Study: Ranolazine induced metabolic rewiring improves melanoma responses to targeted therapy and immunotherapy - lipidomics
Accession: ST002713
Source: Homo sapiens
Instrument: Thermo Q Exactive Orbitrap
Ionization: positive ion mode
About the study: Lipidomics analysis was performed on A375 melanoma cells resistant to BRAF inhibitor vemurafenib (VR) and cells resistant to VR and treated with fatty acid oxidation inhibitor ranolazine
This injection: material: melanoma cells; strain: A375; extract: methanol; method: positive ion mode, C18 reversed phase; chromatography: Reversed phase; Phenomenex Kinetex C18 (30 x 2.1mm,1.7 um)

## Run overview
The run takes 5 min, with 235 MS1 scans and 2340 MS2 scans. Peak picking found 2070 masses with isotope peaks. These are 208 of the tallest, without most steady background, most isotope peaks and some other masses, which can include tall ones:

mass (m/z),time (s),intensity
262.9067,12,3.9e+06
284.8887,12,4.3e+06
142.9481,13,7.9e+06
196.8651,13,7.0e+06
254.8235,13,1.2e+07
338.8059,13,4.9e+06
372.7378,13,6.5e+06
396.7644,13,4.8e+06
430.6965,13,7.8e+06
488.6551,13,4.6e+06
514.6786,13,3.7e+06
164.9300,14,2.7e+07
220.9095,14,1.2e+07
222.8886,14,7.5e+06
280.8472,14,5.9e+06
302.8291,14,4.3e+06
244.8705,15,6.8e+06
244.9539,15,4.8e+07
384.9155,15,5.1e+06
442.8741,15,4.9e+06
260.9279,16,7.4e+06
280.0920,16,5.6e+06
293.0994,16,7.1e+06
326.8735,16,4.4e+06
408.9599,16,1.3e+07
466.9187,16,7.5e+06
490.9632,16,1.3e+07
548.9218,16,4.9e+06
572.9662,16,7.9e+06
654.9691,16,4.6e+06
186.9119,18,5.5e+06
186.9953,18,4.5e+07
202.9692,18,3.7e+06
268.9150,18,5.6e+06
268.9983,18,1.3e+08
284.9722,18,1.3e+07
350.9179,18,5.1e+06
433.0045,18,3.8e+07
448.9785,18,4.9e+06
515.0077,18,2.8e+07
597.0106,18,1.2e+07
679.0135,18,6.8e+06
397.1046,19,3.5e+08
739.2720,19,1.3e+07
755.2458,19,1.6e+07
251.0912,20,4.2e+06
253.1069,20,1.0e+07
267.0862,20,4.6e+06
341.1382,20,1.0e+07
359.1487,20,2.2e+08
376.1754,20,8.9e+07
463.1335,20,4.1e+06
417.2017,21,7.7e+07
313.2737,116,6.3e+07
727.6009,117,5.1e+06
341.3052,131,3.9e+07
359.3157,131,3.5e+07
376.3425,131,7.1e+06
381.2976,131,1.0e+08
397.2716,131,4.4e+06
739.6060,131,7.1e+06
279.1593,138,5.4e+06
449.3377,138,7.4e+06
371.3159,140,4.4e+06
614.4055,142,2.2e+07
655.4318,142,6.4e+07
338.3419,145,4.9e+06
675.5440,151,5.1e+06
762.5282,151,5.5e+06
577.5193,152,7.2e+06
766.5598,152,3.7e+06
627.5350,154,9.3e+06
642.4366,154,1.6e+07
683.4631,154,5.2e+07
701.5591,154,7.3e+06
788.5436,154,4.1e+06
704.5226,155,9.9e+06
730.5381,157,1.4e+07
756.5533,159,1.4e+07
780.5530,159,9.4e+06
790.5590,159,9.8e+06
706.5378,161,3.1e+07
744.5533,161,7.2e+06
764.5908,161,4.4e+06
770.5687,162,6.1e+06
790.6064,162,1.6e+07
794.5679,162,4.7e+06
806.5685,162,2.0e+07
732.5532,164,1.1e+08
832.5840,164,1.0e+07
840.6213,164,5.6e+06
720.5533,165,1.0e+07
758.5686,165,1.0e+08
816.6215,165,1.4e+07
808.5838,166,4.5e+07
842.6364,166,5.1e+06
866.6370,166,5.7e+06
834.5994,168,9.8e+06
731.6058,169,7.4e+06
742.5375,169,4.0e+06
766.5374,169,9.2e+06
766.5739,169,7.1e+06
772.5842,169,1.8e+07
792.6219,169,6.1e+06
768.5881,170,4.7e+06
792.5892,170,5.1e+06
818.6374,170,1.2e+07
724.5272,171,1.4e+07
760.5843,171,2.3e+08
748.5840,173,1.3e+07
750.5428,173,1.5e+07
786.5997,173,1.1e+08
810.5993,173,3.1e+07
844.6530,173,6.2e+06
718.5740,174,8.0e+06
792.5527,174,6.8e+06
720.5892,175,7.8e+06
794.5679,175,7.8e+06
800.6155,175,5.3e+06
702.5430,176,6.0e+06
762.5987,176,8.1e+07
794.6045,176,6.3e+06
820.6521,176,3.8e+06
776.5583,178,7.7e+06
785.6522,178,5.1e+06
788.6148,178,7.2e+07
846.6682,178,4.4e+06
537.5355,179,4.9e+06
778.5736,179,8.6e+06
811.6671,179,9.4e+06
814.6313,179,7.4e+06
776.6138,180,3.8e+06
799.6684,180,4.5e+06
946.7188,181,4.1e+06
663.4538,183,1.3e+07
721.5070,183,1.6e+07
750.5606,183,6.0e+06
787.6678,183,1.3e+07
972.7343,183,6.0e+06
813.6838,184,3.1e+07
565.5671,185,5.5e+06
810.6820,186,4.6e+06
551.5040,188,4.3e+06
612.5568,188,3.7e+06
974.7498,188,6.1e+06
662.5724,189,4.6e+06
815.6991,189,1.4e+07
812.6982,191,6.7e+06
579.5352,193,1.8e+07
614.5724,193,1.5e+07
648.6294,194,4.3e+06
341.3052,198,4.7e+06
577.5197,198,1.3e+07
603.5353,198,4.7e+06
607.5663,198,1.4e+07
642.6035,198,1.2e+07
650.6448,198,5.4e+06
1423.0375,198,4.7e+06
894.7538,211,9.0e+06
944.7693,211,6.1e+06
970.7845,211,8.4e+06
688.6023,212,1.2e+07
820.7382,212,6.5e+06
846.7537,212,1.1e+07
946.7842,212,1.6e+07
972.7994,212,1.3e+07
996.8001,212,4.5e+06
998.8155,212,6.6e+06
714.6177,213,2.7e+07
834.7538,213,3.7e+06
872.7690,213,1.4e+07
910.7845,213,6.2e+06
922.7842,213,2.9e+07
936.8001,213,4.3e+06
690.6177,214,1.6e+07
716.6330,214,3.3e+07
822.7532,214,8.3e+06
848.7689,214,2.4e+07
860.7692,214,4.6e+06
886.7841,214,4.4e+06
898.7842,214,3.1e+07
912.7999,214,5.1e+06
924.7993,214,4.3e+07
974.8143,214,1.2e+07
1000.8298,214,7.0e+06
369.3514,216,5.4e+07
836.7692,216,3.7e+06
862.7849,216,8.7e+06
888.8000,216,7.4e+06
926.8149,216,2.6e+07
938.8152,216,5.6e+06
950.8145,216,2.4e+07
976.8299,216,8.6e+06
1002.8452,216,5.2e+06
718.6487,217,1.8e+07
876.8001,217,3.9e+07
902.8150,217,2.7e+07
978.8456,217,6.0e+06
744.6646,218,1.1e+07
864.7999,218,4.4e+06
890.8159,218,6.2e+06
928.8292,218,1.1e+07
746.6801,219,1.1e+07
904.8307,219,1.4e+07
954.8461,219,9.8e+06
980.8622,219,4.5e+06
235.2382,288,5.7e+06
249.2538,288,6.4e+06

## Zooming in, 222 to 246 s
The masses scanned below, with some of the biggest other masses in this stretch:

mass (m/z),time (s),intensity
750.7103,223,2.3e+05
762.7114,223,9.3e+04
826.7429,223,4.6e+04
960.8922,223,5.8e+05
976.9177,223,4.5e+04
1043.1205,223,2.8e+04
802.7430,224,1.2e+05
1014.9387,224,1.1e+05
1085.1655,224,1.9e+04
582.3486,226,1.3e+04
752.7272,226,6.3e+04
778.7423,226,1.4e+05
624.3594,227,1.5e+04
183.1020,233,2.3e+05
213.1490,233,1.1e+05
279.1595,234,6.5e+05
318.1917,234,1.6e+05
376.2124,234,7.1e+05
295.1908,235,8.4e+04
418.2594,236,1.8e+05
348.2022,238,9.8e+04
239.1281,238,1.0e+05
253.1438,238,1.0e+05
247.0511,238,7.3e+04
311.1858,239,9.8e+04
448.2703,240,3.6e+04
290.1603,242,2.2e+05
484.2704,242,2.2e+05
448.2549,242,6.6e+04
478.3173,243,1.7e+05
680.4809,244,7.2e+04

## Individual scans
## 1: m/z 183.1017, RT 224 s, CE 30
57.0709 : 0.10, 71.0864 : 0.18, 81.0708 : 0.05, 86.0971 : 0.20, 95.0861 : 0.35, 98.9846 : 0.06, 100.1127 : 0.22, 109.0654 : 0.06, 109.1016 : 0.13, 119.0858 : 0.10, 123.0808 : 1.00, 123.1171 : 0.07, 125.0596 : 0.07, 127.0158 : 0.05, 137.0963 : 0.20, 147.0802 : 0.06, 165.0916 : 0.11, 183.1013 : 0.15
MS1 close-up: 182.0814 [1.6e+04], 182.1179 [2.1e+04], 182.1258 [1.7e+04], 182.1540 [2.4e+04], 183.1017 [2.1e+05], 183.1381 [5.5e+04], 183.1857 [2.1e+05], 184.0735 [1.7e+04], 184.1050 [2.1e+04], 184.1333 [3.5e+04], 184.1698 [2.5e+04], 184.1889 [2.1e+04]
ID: Mass differences fit C2H4O2 to 123.0808. By mass alone: 123.1171 C9H15+, 119.0858 C9H11+, 109.1016 C8H13+, 109.0654 C7H9O+, 95.0861 C7H11+, 81.0708 C6H9+, 71.0864 C5H11+, 57.0709 C4H9+. The spectrum may be mixed.

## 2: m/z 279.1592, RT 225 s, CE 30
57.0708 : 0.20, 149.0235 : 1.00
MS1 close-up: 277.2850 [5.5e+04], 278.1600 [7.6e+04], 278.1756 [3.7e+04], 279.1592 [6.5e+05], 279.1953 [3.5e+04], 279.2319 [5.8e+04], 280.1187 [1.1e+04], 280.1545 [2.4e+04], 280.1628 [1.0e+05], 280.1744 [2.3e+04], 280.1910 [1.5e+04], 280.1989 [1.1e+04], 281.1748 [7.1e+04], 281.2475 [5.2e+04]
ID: [M+H]+ of C16H22O4; a weak lead is Dibutyl phthalate, CCCCOC(=O)c1ccccc1C(=O)OCCCC or something close to it. Estimated probability 0.55. Likely class: Benzene and substituted derivatives.
Peak formulas, by exact mass: m/z 57.0708 C4H9+; m/z 149.0235 C8H5O3+

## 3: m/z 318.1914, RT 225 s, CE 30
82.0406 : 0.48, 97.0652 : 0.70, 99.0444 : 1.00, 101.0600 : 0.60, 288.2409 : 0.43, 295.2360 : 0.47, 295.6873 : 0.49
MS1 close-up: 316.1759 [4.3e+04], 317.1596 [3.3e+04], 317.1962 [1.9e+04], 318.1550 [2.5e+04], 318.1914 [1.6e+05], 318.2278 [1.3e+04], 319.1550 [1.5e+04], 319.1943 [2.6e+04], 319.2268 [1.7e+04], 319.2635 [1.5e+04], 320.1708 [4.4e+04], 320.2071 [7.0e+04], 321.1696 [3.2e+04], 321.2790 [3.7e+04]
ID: Ion formula probably C15H28NO6+. A better scan would help confirm this. Estimated probability 0.69.
Peak formulas, by exact mass: m/z 97.0652 C6H9O+; m/z 99.0444 C5H7O2+; m/z 101.0600 C5H9O2+

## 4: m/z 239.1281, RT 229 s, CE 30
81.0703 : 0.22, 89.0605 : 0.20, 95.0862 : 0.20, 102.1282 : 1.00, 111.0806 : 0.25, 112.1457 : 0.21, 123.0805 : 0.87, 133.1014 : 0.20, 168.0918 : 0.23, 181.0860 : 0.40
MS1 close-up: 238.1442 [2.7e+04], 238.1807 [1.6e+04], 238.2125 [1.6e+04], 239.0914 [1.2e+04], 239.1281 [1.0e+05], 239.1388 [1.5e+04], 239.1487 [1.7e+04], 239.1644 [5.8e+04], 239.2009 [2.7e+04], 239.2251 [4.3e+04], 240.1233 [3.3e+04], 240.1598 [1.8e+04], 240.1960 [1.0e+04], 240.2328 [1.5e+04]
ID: Ion formula probably C13H19O4+. May be an in-source fragment. Estimated probability 0.71. The spectrum may be mixed.
Peak formulas, by exact mass: m/z 81.0703 C6H9+; m/z 89.0605 C4H9O2+; m/z 95.0862 C7H11+; m/z 111.0806 C7H11O+; m/z 123.0805 C8H11O+; m/z 133.1014 C10H13+; m/z 181.0860 C10H13O3+ (C3H6O lost)

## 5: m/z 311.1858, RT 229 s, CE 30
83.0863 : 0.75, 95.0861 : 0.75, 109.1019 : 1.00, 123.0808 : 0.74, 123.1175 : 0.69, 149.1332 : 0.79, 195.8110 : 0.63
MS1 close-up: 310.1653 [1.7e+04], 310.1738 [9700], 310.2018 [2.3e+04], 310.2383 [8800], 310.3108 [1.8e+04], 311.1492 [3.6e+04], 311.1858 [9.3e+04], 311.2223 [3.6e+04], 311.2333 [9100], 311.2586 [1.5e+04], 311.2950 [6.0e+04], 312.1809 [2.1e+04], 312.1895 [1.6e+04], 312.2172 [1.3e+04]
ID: Ion formula probably C17H27O5+. This spectrum alone may not be enough to confirm it. Estimated probability 0.82. The spectrum may be mixed.
Peak formulas, by exact mass: m/z 83.0863 C6H11+; m/z 95.0861 C7H11+; m/z 109.1019 C8H13+; m/z 123.0808 C8H11O+; m/z 123.1175 C9H15+; m/z 149.1332 C11H17+

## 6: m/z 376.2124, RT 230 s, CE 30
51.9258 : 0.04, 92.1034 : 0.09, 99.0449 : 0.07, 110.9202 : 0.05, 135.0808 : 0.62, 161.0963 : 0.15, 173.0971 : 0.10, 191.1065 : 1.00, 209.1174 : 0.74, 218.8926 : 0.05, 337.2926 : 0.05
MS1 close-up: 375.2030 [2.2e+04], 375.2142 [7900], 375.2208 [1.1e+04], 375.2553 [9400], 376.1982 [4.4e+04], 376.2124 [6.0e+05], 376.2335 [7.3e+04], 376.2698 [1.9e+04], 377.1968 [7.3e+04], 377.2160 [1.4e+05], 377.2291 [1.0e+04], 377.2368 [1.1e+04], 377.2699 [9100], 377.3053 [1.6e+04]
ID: Level 2: Bisphenol A (2,3-dihydroxypropyl) glycidyl ether | C21H26O5 | [M+NH4]+ | C(C)(C)(c1ccc(OCC(O)CO)cc1)c1ccc(OCC2CO2)cc1.
Peak formulas, by exact mass: m/z 135.0808 C9H11O+; m/z 161.0963 C11H13O+; m/z 173.0971 C12H13O+; m/z 209.1174 C12H17O3+ (*C(C)(C)c1ccc(OCC(O)CO)cc1)

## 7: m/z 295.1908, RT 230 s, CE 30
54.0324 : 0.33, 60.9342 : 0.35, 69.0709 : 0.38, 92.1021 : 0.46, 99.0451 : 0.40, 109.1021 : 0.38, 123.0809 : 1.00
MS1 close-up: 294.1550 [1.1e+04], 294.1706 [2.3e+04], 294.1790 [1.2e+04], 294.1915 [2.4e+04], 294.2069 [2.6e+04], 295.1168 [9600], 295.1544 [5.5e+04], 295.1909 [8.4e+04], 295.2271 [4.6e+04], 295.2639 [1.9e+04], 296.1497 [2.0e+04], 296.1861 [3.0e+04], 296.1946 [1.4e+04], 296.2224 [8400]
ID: Ion formula probably C17H27O4+. A better scan would help confirm this. Estimated probability 0.79. The spectrum may be mixed.
Peak formulas, by exact mass: m/z 69.0709 C5H9+; m/z 99.0451 C5H7O2+; m/z 109.1021 C8H13+; m/z 123.0809 C8H11O+
Possible structures for C17H26O4 [M+H]+ (probability): CC(=O)OC1CC2OC2(C)CC2OC2C(C)(C)CC=C1C, p=0.08; C=CC1OCCCC1OC1CC2OCCCC2OC1C=C, p=0.03; none of these, p=0.89

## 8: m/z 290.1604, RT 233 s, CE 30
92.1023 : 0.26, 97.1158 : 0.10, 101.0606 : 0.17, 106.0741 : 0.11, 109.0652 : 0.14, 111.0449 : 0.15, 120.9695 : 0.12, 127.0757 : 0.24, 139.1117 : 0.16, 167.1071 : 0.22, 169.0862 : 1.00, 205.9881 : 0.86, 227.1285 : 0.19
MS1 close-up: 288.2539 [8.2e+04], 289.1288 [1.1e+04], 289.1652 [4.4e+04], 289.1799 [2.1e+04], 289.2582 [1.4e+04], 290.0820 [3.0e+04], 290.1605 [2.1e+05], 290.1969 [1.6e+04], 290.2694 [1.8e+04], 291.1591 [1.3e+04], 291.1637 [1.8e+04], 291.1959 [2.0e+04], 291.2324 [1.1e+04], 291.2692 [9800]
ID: Ion formula probably C13H24NO6+. This spectrum alone may not be enough to confirm it. Estimated probability 0.76.
Peak formulas, by exact mass: m/z 101.0606 C5H9O2+; m/z 109.0652 C7H9O+; m/z 111.0449 C6H7O2+; m/z 127.0757 C7H11O2+; m/z 139.1117 C9H15O+; m/z 167.1071 C10H15O2+; m/z 169.0862 C9H13O3+; m/z 227.1285 C12H19O4+ (CH5NO2 lost)

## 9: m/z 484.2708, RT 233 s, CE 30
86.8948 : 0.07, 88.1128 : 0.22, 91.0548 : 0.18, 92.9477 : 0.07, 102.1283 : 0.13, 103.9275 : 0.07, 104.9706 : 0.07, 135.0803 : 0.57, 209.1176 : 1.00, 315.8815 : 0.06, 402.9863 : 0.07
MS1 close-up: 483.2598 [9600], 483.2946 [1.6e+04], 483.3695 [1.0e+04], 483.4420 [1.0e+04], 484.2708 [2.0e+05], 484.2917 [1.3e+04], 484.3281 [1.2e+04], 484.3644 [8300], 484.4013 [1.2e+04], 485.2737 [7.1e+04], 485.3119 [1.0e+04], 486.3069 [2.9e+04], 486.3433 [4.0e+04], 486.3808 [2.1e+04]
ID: Ion formula probably C28H38NO6+. This ion alone may not settle the call. Estimated probability 0.59.
Peak formulas, by exact mass: m/z 88.1128 C5H14N+; m/z 91.0548 C7H7+; m/z 102.1283 C6H16N+; m/z 135.0803 C9H11O+; m/z 209.1176 C12H17O3+

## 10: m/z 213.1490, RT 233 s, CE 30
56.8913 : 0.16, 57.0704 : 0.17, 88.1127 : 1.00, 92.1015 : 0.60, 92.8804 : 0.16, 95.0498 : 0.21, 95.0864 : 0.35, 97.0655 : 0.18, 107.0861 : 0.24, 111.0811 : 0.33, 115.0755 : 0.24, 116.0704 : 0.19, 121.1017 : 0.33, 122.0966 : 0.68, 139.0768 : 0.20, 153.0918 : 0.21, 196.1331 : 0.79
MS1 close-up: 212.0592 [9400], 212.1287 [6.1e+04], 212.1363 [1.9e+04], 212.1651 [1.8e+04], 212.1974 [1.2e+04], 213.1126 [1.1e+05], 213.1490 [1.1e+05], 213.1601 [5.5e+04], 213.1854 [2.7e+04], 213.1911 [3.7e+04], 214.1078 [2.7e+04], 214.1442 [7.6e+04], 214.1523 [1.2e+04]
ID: Ion formula probably C12H21O3+. This ion alone may not settle the call. Much of the strong signal is not assigned to this ion. The spectrum may be mixed.

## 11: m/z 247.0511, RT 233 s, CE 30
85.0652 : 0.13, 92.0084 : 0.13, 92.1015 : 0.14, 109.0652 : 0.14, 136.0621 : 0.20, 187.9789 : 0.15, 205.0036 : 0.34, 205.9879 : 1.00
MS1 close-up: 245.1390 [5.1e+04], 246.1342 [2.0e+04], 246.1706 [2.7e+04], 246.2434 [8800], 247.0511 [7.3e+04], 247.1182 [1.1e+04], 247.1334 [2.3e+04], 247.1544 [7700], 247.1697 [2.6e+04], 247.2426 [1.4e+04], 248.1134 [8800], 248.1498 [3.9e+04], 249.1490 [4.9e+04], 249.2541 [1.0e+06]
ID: Likely inorganic or metal-containing ion. Estimated probability 0.80. The spectrum may be mixed.

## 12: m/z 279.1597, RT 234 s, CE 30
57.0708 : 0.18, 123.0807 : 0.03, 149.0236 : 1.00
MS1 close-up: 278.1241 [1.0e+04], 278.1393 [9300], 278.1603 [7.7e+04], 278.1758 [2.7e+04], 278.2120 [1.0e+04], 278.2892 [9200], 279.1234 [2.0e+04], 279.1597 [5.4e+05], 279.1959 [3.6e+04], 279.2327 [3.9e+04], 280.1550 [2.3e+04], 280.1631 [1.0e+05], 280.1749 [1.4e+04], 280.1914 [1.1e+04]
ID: Ion C16H23O4+, likely [M+H]+ of C16H22O4; structure open. Estimated probability 0.86. Likely class: Benzene and substituted derivatives.
Peak formulas, by exact mass: m/z 57.0708 C4H9+; m/z 149.0236 C8H5O3+
Possible structures for C16H22O4 [M+H]+ (probability): Dibutyl phthalate, CCCCOC(=O)c1ccccc1C(=O)OCCCC, p=0.39; Diisobutyl phthalate, CC(C)COC(=O)c1ccccc1C(=O)OCC(C)C, p=0.08; none of these, p=0.53

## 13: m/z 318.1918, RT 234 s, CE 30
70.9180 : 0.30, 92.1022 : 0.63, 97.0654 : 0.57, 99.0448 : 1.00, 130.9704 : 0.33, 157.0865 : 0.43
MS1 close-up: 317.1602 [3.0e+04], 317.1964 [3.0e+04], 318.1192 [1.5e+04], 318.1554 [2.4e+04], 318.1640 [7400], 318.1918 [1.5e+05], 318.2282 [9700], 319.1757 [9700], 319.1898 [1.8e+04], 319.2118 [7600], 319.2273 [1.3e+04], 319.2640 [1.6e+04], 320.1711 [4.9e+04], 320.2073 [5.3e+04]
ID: Ion formula probably C15H28NO6+. Estimated probability 0.54.
Peak formulas, by exact mass: m/z 97.0654 C6H9O+; m/z 99.0448 C5H7O2+; m/z 157.0865 C8H13O3+

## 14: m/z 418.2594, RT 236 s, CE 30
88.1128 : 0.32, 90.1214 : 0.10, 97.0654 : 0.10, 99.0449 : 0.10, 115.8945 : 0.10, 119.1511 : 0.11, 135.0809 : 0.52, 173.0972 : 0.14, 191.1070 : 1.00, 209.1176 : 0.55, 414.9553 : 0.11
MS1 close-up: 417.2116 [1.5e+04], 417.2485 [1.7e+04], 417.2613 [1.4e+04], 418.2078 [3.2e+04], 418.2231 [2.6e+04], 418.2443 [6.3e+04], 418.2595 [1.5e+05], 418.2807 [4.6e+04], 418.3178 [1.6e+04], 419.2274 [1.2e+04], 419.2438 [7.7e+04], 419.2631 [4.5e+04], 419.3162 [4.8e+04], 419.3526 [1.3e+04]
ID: Composition C24H36NO5+; not identified further. Estimated probability 0.98. Likely class: Benzene and substituted derivatives. A better scan would help confirm this. The spectrum may be mixed.
Peak formulas, by exact mass: m/z 97.0654 C6H9O+; m/z 99.0449 C5H7O2+; m/z 135.0809 C9H11O+; m/z 173.0972 C12H13O+; m/z 191.1070 C12H15O2+; m/z 209.1176 C12H17O3+

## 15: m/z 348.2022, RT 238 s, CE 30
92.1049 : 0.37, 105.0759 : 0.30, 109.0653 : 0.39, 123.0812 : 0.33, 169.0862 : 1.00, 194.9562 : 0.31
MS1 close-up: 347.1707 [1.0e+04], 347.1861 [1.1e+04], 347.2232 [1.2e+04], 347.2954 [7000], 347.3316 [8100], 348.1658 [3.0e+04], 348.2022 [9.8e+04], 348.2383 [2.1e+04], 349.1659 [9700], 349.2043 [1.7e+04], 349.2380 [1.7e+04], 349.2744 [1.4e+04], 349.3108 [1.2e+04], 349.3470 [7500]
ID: Ion formula probably C16H30NO7+. This spectrum alone may not be enough to confirm it. Estimated probability 0.72.
Peak formulas, by exact mass: m/z 109.0653 C7H9O+; m/z 123.0812 C8H11O+; m/z 169.0862 C9H13O3+

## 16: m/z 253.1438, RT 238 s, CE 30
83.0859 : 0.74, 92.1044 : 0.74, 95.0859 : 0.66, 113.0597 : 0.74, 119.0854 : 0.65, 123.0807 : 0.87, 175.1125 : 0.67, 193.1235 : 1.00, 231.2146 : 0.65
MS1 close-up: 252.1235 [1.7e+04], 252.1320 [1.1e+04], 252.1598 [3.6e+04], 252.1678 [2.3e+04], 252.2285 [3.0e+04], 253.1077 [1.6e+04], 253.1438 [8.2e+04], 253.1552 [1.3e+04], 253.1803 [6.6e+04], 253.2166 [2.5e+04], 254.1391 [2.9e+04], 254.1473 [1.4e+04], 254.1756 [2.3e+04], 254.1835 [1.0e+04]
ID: Ion formula probably C14H21O4+. Estimated probability 0.74. The spectrum may be mixed.
Peak formulas, by exact mass: m/z 83.0859 C6H11+; m/z 95.0859 C7H11+; m/z 113.0597 C6H9O2+; m/z 119.0854 C9H11+; m/z 123.0807 C8H11O+; m/z 175.1125 C12H15O+ (C2H6O3 lost); m/z 193.1235 C12H17O2+ (C2H4O2 lost)
Possible structures for C14H20O4 [M+H]+ (probability): Gracilioether F, CCC1CC2(CC)OC(=O)C3(CC)OC(=O)C1C23, p=0.08; CC1=C(C(=O)OC2C(=O)OCC2(C)C)CCCC1, p=0.03; methyl (Z)-2-(2-formyl-5-oxocyclopentyl)hept-2-enoate, CCCCC=C(C(=O)OC)C1C(=O)CCC1C=O, p=0.03; none of these, p=0.86

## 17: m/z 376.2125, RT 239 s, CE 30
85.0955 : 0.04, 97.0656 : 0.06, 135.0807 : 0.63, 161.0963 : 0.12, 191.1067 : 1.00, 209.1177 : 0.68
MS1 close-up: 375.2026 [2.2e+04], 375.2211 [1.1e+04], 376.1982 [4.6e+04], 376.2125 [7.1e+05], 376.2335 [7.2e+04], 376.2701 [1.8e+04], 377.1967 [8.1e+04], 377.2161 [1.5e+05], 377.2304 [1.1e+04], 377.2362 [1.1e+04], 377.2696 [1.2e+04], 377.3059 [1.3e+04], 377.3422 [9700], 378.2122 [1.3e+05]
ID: [M+NH4]+ of C21H26O5, probably Bisphenol A (2,3-dihydroxypropyl) glycidyl ether, CC(C)(c1ccc(OCC(O)CO)cc1)c1ccc(OCC2CO2)cc1. Estimated probability 0.88. Likely class: Benzene and substituted derivatives.
Peak formulas, by exact mass: m/z 97.0656 C6H9O+; m/z 135.0807 C9H11O+; m/z 161.0963 C11H13O+; m/z 209.1177 C12H17O3+ (*C(C)(C)c1ccc(OCC(O)CO)cc1)
Possible structures for C21H26O5 [M+NH4]+ (probability): Bisphenol A (2,3-dihydroxypropyl) glycidyl ether, CC(C)(c1ccc(OCC(O)CO)cc1)c1ccc(OCC2CO2)cc1, p=0.88; none of these, p=0.12

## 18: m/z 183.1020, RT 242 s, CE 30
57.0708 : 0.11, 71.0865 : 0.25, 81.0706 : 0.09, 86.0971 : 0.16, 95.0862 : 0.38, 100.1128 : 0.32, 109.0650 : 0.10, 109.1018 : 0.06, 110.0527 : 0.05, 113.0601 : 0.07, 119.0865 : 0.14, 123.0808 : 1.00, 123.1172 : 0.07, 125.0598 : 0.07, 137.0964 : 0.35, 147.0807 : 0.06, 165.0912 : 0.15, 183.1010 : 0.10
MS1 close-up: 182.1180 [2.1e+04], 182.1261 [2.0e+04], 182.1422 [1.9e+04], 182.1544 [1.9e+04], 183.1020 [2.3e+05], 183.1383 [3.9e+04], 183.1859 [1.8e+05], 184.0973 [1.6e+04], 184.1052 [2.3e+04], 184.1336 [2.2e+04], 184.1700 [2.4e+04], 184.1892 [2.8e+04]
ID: Mass differences fit CH2O2 to 137.0964, C2H4O2 to 123.0808. By mass alone: 123.1172 C9H15+, 119.0865 C9H11+, 109.1018 C8H13+, 95.0862 C7H11+, 81.0706 C6H9+, 71.0865 C5H11+, 57.0708 C4H9+. The spectrum may be mixed.

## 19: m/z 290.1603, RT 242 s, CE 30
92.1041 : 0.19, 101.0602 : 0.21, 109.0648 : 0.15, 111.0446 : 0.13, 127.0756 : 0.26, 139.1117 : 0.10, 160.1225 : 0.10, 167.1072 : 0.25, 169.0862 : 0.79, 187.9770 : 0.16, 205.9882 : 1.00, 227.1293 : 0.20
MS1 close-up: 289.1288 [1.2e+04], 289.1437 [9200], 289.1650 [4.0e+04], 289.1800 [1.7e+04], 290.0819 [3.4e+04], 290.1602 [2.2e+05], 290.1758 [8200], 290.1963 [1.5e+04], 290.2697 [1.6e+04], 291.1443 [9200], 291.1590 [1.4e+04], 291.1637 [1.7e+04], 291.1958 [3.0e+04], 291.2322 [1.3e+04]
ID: Ion formula probably C13H24NO6+. This spectrum alone may not be enough to confirm it. Estimated probability 0.82.
Peak formulas, by exact mass: m/z 101.0602 C5H9O2+; m/z 109.0648 C7H9O+; m/z 111.0446 C6H7O2+; m/z 127.0756 C7H11O2+; m/z 139.1117 C9H15O+; m/z 167.1072 C10H15O2+; m/z 169.0862 C9H13O3+; m/z 227.1293 C12H19O4+ (CH5NO2 lost)

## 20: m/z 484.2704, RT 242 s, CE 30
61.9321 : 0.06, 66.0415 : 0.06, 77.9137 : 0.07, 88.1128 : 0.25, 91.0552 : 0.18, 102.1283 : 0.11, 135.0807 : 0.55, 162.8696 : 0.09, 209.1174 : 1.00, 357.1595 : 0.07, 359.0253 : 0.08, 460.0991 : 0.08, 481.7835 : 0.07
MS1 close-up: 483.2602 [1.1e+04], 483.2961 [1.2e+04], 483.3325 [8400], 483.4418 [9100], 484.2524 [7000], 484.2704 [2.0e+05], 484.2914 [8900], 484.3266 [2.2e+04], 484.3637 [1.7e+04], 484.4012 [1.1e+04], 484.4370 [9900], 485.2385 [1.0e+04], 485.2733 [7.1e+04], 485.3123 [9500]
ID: Composition C28H38NO6+; not identified further. Estimated probability 0.99. Likely class: Benzene and substituted derivatives.
Peak formulas, by exact mass: m/z 91.0552 C7H7+; m/z 135.0807 C9H11O+; m/z 209.1174 C12H17O3+

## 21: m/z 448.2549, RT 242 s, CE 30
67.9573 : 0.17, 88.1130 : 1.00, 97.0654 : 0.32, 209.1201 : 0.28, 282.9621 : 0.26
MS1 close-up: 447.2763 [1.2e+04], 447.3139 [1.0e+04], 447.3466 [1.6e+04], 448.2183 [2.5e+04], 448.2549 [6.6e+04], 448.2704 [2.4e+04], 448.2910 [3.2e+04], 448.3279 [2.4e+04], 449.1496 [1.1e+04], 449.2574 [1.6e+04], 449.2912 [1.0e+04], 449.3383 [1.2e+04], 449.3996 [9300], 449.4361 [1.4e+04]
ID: Ranked ion formulas (unconfirmed): C21H38NO9+ 0.56. By mass alone: 97.0654 C6H9O+, 88.1130 C5H14N+. The spectrum may be mixed.

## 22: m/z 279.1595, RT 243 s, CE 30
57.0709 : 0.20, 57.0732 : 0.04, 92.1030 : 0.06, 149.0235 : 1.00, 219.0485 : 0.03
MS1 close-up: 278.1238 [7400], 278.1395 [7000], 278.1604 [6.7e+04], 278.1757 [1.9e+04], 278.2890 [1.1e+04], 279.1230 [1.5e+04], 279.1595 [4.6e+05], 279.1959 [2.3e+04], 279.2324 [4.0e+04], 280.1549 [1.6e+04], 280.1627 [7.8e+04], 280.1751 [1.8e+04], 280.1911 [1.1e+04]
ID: [M+H]+ of C16H22O4; a weak lead is Dibutyl phthalate, CCCCOC(=O)c1ccccc1C(=O)OCCCC or something close to it. Estimated probability 0.53. Likely class: Benzene and substituted derivatives.
Peak formulas, by exact mass: m/z 57.0709 C4H9+; m/z 149.0235 C8H5O3+

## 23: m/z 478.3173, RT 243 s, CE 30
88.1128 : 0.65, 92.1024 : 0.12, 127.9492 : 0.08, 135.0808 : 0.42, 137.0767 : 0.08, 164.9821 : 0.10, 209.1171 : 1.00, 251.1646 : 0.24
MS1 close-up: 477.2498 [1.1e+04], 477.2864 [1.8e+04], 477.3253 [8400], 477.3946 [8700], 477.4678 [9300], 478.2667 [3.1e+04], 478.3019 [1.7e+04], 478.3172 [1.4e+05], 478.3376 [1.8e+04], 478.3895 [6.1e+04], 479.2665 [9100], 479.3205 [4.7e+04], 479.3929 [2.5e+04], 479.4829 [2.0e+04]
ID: Ion formula probably C27H44NO6+. This spectrum alone may not be enough to confirm it. Estimated probability 0.78. The spectrum may be mixed.
Peak formulas, by exact mass: m/z 135.0808 C9H11O+; m/z 251.1646 C15H23O3+

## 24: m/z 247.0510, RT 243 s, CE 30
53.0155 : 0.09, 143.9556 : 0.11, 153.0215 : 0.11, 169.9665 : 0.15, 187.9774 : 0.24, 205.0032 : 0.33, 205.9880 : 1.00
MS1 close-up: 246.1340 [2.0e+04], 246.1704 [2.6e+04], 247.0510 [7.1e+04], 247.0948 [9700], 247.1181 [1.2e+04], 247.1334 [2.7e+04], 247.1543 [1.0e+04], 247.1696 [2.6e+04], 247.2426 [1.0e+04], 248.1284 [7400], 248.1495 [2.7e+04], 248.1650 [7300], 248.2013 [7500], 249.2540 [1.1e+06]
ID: Likely inorganic or metal-containing ion. Estimated probability 0.80. The spectrum may be mixed.

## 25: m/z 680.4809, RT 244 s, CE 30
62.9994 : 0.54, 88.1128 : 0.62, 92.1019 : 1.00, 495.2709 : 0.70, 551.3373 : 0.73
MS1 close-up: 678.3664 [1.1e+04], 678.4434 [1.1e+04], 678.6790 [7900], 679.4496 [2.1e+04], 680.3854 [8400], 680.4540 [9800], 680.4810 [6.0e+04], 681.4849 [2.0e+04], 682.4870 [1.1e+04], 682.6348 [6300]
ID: Composition C42H67NO4P+; not identified further. This ion alone may not settle the call. Estimated probability 0.94.
Peak formulas, by exact mass: m/z 495.2709 C30H40O4P+

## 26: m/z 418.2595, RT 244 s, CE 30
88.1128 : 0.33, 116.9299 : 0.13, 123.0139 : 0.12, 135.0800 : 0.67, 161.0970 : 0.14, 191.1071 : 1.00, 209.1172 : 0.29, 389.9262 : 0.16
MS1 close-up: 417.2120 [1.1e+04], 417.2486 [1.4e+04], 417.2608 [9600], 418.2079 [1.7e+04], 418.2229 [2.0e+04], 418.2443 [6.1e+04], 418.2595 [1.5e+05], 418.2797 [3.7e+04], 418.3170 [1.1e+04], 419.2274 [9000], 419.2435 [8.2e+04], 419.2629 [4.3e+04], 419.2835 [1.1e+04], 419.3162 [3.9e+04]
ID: Composition C24H36NO5+; not identified further. Estimated probability 0.98. Likely class: Benzene and substituted derivatives. A better scan would help confirm this. The spectrum may be mixed.
Peak formulas, by exact mass: m/z 161.0970 C11H13O+; m/z 191.1071 C12H15O2+

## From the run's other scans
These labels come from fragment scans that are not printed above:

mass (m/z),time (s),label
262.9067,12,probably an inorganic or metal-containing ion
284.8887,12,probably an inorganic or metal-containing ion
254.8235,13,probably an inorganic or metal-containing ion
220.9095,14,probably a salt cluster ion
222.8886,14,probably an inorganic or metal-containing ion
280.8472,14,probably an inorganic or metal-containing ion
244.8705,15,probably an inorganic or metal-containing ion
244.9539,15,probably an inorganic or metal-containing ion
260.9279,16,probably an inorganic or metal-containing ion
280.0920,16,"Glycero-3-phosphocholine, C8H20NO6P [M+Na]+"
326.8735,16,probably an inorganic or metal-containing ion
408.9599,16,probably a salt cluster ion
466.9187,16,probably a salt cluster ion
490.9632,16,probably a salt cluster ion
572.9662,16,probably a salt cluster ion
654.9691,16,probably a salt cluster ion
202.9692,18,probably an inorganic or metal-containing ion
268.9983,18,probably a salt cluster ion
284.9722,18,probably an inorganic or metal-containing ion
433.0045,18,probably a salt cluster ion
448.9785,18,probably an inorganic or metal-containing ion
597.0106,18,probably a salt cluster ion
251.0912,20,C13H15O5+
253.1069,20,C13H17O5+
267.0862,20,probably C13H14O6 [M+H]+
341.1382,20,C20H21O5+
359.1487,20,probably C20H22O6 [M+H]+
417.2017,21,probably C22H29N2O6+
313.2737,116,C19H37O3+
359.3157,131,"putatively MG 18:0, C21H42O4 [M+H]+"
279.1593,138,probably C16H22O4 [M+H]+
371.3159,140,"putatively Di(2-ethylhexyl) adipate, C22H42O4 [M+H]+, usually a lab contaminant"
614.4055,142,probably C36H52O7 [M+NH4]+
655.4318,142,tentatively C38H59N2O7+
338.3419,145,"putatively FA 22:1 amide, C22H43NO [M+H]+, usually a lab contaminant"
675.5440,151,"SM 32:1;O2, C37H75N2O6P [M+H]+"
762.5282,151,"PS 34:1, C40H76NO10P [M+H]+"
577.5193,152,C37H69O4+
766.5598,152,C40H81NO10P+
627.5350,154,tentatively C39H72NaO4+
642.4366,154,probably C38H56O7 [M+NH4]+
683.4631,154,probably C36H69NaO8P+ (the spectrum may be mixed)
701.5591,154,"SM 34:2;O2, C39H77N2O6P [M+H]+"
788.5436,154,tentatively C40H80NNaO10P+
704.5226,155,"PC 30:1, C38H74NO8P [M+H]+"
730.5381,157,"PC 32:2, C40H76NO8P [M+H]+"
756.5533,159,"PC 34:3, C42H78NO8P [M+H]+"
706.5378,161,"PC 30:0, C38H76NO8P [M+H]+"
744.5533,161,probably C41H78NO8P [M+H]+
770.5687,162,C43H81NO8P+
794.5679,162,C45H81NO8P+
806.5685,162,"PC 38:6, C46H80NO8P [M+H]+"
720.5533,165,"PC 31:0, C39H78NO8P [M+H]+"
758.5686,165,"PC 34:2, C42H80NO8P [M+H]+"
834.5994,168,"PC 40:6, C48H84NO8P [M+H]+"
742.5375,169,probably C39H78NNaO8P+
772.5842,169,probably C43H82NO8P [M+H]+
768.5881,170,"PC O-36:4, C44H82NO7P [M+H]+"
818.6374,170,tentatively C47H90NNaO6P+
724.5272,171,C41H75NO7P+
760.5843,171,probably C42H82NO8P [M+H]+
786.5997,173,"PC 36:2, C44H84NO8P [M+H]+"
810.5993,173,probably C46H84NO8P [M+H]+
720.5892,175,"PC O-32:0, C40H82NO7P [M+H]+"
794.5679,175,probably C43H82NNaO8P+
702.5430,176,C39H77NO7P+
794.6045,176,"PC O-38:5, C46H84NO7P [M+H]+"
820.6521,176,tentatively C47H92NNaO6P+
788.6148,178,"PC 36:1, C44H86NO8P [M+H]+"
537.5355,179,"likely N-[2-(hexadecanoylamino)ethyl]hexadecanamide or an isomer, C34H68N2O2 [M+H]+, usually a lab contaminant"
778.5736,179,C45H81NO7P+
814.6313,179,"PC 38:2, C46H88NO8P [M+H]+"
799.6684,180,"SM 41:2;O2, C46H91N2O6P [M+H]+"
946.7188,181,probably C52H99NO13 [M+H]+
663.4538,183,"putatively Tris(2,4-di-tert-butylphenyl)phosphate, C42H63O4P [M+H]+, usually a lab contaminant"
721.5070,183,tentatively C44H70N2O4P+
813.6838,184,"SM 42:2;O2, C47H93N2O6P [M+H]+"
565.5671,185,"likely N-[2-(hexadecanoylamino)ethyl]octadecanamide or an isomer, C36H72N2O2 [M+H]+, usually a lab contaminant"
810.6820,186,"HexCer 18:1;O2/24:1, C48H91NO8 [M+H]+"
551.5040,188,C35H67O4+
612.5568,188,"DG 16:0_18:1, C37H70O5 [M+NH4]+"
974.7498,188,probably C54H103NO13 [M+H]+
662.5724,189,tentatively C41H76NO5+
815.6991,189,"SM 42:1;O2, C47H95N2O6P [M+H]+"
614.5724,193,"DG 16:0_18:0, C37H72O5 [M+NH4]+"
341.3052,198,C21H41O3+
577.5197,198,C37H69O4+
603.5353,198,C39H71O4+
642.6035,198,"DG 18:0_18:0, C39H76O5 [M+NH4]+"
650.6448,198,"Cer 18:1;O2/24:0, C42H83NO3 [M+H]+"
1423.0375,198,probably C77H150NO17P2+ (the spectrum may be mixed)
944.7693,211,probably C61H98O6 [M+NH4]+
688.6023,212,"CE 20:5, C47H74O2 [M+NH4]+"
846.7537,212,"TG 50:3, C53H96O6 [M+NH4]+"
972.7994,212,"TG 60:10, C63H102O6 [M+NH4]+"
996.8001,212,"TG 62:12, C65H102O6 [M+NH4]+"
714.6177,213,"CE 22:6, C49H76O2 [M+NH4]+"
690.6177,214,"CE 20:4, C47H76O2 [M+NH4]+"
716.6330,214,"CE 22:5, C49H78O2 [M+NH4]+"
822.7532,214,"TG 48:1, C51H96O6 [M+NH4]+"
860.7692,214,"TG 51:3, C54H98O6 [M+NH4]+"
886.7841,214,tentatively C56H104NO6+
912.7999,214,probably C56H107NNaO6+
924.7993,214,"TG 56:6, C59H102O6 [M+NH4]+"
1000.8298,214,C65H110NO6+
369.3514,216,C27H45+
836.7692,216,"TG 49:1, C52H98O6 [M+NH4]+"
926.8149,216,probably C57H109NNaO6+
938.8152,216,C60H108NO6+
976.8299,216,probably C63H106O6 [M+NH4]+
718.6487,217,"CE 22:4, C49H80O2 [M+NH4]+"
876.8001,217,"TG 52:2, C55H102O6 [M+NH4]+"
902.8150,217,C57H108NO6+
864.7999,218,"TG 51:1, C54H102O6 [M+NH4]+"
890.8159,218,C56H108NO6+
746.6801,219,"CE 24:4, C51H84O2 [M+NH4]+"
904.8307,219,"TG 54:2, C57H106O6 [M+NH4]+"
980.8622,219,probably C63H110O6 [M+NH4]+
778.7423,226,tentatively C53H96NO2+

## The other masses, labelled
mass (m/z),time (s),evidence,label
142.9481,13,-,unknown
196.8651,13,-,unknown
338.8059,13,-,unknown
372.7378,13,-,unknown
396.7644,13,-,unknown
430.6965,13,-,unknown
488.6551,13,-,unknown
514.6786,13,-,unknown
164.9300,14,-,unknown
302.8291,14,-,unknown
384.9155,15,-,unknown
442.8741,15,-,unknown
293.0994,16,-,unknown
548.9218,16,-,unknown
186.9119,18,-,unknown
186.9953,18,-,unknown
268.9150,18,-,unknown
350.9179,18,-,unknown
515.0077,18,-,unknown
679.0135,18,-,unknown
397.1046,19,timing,probably [M+K]+ of the molecule that gives 359.1487 (C20H22O6)
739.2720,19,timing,probably [2M+Na]+ of the molecule that gives 359.1487 (C20H22O6)
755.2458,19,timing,probably [2M+K]+ of the molecule that gives 359.1487 (C20H22O6)
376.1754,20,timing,probably [M+NH4]+ of the molecule that gives 359.1487 (C20H22O6)
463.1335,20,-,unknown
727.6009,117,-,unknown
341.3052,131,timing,probably [M+H-H2O]+ of the molecule that gives 359.3157 (putatively MG 18:0)
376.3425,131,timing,probably [M+NH4]+ of the molecule that gives 359.3157 (putatively MG 18:0)
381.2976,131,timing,probably [M+Na]+ of the molecule that gives 359.3157 (putatively MG 18:0)
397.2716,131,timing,probably [M+K]+ of the molecule that gives 359.3157 (putatively MG 18:0)
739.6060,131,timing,probably [2M+Na]+ of the molecule that gives 359.3157 (putatively MG 18:0)
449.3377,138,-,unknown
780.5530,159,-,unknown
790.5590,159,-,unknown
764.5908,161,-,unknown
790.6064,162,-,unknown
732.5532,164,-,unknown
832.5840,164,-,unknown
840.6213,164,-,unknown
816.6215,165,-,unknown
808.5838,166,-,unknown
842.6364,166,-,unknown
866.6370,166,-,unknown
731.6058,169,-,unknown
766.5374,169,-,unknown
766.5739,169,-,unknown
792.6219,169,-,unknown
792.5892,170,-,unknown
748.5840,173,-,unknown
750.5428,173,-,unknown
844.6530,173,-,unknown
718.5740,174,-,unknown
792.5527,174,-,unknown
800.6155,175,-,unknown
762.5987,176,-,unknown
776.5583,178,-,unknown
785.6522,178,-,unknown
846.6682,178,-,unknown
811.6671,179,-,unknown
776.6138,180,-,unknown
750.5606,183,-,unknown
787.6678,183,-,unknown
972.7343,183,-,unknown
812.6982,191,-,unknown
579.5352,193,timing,probably [M+H-H2O]+ of the molecule that gives 614.5724 (DG 16:0_18:0)
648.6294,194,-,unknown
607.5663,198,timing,probably [M+H-H2O]+ of the molecule that gives 642.6035 (DG 18:0_18:0)
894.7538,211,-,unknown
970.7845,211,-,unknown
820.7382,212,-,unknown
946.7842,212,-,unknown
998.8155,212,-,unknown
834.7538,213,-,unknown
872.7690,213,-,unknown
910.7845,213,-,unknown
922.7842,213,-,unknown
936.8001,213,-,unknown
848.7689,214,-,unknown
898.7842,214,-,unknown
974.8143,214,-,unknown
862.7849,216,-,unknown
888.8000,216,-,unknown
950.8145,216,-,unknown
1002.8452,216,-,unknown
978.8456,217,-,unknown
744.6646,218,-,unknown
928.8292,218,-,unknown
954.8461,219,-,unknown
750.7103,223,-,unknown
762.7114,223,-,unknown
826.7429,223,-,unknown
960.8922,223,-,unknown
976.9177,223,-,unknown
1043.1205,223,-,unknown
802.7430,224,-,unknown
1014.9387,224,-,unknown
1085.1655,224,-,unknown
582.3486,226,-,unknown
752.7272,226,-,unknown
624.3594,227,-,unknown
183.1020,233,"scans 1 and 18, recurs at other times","unknown (perhaps background, or a peak's tail)"
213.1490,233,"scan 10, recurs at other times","tentatively C12H21O3+ (the spectrum may be mixed) (perhaps background, or a peak's tail)"
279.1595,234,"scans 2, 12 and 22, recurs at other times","tentatively Dibutyl phthalate or an isomer, C16H22O4 [M+H]+, usually a lab contaminant (perhaps background, or a peak's tail)"
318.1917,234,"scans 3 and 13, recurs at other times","tentatively C15H28NO6+ (perhaps background, or a peak's tail)"
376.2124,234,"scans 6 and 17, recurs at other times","putatively Bisphenol A (2,3-dihydroxypropyl) glycidyl ether, C21H26O5 [M+NH4]+, usually a lab contaminant (perhaps background, or a peak's tail)"
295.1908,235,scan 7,tentatively C17H27O4+ (the spectrum may be mixed)
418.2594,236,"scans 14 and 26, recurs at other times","probably C24H36NO5+ (the spectrum may be mixed) (perhaps background, or a peak's tail)"
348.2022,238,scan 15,tentatively C16H30NO7+
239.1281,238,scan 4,tentatively C13H19O4+ (the spectrum may be mixed)
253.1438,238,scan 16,tentatively C14H21O4+ (the spectrum may be mixed)
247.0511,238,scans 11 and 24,probably an inorganic or metal-containing ion
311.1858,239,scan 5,tentatively C17H27O5+ (the spectrum may be mixed)
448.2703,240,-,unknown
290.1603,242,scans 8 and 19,tentatively C13H24NO6+
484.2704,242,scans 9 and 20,tentatively C28H38NO6+
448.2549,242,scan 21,unknown
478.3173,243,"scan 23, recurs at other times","tentatively C27H44NO6+ (the spectrum may be mixed) (perhaps background, or a peak's tail)"
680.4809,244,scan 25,probably C42H67NO4P+
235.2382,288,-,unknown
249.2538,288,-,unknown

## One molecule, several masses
- At 20 s, 5 masses probably come from one molecule, C20H22O6: 359.1487 [M+H]+, 376.1754 [M+NH4]+, 397.1046 [M+K]+, 739.2720 [2M+Na]+ and 755.2458 [2M+K]+.
- At 131 s, 6 masses probably come from one molecule, putatively MG 18:0 (C21H42O4): 359.3157 [M+H]+, 381.2976 [M+Na]+, 376.3425 [M+NH4]+, 397.2716 [M+K]+, 341.3052 [M+H-H2O]+ and 739.6060 [2M+Na]+.
- At 193 s, 2 masses probably come from one molecule, DG 16:0_18:0 (C37H72O5): 614.5724 [M+NH4]+ and 579.5352 [M+H-H2O]+.
- At 198 s, 2 masses probably come from one molecule, DG 18:0_18:0 (C39H76O5): 642.6035 [M+NH4]+ and 607.5663 [M+H-H2O]+.